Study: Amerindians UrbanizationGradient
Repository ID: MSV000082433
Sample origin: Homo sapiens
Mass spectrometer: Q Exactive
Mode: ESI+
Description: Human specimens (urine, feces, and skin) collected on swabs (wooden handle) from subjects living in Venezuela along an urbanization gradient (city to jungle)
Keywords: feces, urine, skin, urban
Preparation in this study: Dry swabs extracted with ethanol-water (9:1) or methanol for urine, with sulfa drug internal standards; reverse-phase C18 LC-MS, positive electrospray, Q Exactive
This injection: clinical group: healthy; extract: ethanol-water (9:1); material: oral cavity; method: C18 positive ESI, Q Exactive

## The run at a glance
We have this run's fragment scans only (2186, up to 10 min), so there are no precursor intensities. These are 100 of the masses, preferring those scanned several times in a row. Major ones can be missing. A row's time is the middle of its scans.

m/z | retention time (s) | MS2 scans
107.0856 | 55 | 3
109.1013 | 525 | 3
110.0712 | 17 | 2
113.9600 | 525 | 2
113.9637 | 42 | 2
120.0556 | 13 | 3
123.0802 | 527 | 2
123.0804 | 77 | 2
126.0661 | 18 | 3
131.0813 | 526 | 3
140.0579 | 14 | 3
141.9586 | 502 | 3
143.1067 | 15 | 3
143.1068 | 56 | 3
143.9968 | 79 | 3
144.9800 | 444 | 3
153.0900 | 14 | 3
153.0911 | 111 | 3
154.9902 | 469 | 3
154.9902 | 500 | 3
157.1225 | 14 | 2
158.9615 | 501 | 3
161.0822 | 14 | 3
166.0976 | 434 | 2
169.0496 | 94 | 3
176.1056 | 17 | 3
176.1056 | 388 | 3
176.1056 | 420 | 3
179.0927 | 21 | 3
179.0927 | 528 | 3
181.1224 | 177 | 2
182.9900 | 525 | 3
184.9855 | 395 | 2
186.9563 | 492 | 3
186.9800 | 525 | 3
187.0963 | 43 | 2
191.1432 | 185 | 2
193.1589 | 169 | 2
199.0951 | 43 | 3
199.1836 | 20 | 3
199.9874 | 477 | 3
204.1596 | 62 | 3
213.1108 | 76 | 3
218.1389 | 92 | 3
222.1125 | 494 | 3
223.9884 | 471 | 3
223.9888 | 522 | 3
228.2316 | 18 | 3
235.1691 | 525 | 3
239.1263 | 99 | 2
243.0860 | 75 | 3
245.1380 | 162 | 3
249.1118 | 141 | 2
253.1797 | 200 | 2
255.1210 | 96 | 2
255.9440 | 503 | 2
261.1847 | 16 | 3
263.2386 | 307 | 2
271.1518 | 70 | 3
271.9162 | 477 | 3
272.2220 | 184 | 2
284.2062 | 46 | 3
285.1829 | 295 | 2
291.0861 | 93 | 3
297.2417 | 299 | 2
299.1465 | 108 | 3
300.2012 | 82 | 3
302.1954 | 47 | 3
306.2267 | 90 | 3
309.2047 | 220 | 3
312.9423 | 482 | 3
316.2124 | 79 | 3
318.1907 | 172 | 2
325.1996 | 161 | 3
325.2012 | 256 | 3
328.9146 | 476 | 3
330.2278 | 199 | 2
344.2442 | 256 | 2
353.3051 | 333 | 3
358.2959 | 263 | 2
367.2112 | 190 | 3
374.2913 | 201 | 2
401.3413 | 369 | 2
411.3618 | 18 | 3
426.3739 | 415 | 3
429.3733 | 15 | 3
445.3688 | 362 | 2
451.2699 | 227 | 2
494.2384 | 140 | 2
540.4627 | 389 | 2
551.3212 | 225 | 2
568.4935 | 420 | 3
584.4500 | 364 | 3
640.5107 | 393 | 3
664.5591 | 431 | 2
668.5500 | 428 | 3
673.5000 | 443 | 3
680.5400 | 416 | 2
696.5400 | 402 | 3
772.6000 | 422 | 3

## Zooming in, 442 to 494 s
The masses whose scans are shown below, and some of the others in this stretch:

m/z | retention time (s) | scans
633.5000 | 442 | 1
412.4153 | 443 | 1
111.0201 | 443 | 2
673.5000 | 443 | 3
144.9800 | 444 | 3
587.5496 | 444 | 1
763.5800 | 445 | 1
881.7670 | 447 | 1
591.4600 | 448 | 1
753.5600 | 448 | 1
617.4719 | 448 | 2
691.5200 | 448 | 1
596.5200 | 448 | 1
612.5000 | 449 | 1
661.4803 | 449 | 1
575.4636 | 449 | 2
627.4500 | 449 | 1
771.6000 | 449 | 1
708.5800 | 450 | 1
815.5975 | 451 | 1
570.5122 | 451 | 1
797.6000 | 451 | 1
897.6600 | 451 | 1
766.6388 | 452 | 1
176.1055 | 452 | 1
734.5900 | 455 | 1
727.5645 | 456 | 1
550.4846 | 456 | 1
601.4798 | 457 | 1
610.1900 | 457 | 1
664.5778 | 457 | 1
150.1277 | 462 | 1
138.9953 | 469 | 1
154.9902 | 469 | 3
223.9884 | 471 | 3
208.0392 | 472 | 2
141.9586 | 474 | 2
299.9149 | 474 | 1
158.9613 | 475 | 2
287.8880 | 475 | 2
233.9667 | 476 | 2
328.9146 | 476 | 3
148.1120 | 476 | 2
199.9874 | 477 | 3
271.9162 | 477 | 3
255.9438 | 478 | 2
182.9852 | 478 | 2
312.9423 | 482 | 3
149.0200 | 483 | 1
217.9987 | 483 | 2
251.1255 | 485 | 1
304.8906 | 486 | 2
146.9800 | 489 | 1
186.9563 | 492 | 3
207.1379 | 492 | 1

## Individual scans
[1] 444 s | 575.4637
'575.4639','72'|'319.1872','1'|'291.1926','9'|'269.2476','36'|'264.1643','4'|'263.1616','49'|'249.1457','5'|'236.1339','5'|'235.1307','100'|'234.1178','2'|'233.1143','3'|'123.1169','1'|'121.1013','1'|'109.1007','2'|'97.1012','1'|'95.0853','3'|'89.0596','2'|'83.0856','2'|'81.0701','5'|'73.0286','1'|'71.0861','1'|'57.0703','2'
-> Ion formula probably C34H64NaO5+. This ion alone may not settle the call.

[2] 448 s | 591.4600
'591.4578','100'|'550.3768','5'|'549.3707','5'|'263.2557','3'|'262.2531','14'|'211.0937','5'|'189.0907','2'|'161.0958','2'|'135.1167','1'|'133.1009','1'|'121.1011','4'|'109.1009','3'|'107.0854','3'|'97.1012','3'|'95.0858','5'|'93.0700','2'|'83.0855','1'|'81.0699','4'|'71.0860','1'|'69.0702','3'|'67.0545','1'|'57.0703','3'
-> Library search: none. Formula: undetermined. Fragments with one fitting formula: 109.1009 C8H13+, 107.0854 C8H11+, 95.0858 C7H11+, 81.0699 C6H9+, 69.0702 C5H9+.

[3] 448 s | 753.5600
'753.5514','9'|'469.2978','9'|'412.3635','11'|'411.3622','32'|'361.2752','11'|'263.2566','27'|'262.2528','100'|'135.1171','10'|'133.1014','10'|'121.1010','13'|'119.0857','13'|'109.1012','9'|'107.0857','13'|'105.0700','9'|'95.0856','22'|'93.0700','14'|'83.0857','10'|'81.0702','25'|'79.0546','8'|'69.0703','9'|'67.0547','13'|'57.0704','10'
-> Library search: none. Formula: undetermined. Fragments with one fitting formula: 107.0857 C8H11+, 95.0856 C7H11+, 93.0700 C7H9+, 81.0702 C6H9+, 67.0547 C5H7+.

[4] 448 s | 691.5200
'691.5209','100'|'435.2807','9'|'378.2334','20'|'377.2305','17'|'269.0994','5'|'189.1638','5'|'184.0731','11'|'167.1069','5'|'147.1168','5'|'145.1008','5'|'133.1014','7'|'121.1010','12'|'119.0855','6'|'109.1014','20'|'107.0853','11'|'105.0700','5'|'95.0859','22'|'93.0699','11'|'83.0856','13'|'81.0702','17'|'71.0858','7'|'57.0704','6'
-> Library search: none. Formula: undetermined. Fragments with one fitting formula: 109.1014 C8H13+, 95.0859 C7H11+, 93.0699 C7H9+, 83.0856 C6H11+, 81.0702 C6H9+.

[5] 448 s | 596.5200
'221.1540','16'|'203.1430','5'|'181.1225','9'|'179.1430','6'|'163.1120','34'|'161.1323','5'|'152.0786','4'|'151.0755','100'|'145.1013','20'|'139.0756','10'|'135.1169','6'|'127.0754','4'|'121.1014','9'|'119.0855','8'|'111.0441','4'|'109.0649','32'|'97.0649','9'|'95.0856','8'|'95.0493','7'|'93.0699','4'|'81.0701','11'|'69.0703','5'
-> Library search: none. Formula: undetermined. Fragments with one fitting formula: 163.1120 C11H15O+, 145.1013 C11H13+, 109.0649 C7H9O+, 95.0856 C7H11+, 81.0701 C6H9+.

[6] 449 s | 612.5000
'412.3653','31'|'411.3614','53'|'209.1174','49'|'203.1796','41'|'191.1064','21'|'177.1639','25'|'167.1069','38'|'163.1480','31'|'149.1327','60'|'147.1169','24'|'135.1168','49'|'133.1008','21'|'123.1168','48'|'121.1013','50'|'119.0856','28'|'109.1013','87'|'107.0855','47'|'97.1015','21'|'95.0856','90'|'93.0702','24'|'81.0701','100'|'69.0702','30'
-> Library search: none. Candidate ion formulas, none certain: C39H66NO4+, score 0.66. The first would be C39H62O4 as [M+NH4]+. Fragments with one fitting formula: 149.1327 C11H17+, 123.1168 C9H15+, 109.1013 C8H13+, 95.0856 C7H11+, 81.0701 C6H9+.

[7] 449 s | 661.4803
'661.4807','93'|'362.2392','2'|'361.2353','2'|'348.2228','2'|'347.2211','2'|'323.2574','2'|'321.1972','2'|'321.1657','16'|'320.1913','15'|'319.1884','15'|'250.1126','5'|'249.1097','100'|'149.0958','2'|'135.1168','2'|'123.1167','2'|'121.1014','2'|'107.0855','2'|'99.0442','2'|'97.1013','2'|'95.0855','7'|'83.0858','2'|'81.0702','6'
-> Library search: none. Formula: undetermined. Fragments with one fitting formula: 95.0855 C7H11+, 81.0702 C6H9+.

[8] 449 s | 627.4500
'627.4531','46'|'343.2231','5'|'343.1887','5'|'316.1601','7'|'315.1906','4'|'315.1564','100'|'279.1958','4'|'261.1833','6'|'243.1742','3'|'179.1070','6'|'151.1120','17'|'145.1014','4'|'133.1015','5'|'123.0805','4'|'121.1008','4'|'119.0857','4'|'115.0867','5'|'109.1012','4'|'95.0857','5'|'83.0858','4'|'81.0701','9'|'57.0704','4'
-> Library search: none. Formula: undetermined. Fragments with one fitting formula: 151.1120 C10H15O+, 81.0701 C6H9+.

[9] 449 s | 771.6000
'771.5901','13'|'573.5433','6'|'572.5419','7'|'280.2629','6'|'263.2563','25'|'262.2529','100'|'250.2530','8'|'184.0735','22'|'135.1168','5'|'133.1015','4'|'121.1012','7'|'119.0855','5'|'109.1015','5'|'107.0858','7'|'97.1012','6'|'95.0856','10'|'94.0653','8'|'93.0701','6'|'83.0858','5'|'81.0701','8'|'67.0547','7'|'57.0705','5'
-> Fragment formulas: 262.2529 C18H32N+, 184.0735 C5H15NO4P+, 95.0856 C7H11+. Likely the lipid PE-Cer 41:3;O3 (C43H83N2O7P, [M+H]+).

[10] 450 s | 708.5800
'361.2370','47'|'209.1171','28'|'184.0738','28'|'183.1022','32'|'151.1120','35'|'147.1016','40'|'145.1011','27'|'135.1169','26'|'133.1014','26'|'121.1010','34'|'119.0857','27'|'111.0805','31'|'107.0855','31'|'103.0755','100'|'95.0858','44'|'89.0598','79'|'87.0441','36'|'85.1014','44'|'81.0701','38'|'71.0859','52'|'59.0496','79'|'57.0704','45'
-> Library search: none. Formula: undetermined. Fragments with one fitting formula: 103.0755 C5H11O2+, 89.0598 C4H9O2+, 71.0859 C5H11+, 59.0496 C3H7O+, 57.0704 C4H9+.

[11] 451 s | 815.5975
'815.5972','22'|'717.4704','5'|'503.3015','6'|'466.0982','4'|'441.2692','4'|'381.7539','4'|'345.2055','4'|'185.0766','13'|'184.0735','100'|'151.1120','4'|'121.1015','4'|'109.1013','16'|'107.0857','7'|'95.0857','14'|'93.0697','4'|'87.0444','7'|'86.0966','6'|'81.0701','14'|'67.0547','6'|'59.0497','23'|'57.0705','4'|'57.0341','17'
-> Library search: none. Formula: undetermined. Fragments with one fitting formula: 109.1013 C8H13+, 95.0857 C7H11+, 81.0701 C6H9+, 59.0497 C3H7O+, 57.0341 C3H5O+.

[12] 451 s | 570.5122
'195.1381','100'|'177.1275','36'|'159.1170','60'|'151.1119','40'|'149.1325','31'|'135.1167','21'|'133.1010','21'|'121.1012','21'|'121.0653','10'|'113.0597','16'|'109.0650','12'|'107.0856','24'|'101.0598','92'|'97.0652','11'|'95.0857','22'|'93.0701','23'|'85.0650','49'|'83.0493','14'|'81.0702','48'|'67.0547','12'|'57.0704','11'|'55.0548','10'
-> Ion formula probably C34H68NO5+. A better scan would help confirm this.

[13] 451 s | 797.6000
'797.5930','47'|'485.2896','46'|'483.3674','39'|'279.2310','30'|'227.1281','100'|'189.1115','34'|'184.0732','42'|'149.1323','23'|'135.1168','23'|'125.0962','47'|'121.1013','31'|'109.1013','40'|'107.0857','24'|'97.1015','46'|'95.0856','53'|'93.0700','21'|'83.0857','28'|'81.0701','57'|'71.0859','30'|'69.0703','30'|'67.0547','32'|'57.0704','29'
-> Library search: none. Formula: undetermined. Fragments with one fitting formula: 109.1013 C8H13+, 97.1015 C7H13+, 95.0856 C7H11+, 81.0701 C6H9+, 67.0547 C5H7+.

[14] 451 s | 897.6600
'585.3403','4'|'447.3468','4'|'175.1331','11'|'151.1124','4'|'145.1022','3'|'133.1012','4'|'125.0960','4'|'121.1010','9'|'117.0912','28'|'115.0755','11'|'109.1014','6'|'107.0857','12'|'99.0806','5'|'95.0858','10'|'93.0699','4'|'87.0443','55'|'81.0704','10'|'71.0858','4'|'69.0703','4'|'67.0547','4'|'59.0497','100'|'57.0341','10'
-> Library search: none. Formula: undetermined. Fragments with one fitting formula: 117.0912 C6H13O2+, 107.0857 C8H11+, 87.0443 C4H7O2+, 81.0704 C6H9+, 59.0497 C3H7O+.

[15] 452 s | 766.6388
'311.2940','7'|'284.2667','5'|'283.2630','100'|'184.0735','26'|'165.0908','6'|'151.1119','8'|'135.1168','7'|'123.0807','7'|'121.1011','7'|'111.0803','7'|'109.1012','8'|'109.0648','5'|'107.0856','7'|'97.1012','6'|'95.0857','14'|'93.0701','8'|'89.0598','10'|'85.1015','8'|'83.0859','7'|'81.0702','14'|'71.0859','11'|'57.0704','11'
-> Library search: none. Formula: undetermined. Fragments with one fitting formula: 95.0857 C7H11+, 89.0598 C4H9O2+, 81.0702 C6H9+, 71.0859 C5H11+, 57.0704 C4H9+.

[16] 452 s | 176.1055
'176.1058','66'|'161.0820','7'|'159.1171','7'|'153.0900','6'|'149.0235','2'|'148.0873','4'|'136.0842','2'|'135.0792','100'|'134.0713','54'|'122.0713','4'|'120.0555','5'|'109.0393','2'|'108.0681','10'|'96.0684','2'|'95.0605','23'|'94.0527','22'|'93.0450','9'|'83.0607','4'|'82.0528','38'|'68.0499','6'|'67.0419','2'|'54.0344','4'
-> Ion formula probably C9H15NNaO+. This ion alone may not settle the call.

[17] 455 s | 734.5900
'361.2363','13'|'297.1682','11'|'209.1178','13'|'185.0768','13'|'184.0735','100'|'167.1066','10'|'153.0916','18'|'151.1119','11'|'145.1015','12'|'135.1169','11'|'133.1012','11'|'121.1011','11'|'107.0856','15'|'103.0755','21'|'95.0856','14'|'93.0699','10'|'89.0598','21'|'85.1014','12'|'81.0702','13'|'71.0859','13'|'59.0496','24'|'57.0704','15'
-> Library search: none. Formula: undetermined. Fragments with one fitting formula: 107.0856 C8H11+, 95.0856 C7H11+, 89.0598 C4H9O2+, 59.0496 C3H7O+, 57.0704 C4H9+.

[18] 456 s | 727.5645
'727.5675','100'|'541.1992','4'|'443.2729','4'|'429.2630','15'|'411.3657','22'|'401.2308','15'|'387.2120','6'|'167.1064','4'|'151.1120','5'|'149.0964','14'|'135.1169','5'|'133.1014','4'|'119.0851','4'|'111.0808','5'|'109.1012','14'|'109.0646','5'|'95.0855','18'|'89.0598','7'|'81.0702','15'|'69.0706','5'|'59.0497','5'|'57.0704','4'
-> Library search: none. Formula: undetermined. Fragments with one fitting formula: 149.0964 C10H13O+, 109.1012 C8H13+, 95.0855 C7H11+, 89.0598 C4H9O2+, 81.0702 C6H9+.

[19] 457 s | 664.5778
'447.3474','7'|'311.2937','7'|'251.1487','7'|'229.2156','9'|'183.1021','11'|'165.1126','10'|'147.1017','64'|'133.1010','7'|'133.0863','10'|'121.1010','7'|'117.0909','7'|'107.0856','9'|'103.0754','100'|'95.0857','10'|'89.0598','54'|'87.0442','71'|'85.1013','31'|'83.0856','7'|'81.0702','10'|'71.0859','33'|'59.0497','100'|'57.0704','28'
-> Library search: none. Formula: undetermined. Fragments with one fitting formula: 89.0598 C4H9O2+, 87.0442 C4H7O2+, 85.1013 C6H13+, 71.0859 C5H11+, 59.0497 C3H7O+.

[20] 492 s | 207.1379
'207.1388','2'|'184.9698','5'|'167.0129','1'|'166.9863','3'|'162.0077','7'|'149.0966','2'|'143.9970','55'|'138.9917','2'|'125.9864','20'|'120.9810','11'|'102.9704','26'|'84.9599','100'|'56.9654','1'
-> Ion formula probably C13H19O2+. This ion alone may not settle the call. Some main peaks are unassigned, so the spectrum may be mixed.

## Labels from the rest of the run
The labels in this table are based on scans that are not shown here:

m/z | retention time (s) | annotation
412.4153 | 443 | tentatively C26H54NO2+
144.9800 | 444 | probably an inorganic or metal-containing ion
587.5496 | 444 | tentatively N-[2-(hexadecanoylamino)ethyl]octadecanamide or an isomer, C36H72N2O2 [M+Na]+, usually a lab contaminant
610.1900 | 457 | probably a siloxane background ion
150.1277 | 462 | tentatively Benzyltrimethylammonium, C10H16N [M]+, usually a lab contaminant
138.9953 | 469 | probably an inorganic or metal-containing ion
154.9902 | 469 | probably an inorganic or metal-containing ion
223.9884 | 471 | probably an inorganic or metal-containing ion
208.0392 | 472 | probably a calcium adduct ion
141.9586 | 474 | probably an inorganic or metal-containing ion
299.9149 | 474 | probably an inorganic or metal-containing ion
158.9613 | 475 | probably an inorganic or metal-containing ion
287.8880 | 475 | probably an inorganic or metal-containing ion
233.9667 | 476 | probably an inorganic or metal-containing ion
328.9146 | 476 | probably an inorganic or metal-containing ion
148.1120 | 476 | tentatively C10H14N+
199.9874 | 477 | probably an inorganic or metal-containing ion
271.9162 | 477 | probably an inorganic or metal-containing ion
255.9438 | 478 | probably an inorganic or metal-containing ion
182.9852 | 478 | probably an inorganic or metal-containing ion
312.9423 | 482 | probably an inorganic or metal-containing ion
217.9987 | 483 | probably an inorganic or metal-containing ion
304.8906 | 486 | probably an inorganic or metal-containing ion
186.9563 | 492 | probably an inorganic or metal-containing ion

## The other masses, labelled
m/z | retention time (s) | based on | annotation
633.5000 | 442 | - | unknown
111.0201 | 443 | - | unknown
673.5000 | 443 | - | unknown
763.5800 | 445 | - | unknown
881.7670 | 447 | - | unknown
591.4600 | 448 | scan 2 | unknown
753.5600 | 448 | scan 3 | unknown
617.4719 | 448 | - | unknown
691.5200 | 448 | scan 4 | unknown
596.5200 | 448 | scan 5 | unknown
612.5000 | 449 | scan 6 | unknown
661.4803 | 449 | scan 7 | unknown
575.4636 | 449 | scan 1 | tentatively C34H64NaO5+
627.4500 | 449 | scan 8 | unknown
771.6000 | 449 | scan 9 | likely PE-Cer 41:3;O3, C43H83N2O7P [M+H]+
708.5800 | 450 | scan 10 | unknown
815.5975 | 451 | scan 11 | unknown
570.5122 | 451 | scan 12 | tentatively C34H68NO5+
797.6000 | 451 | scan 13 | unknown
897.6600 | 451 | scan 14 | unknown
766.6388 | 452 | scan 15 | unknown
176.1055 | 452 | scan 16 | tentatively C9H15NNaO+
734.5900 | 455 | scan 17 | unknown
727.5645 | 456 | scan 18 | unknown
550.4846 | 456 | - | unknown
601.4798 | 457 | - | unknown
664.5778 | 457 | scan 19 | unknown
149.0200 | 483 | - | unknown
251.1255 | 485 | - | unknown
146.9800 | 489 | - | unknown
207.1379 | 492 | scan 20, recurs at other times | tentatively C13H19O2+ (the spectrum may be mixed) (perhaps background, or a peak's tail)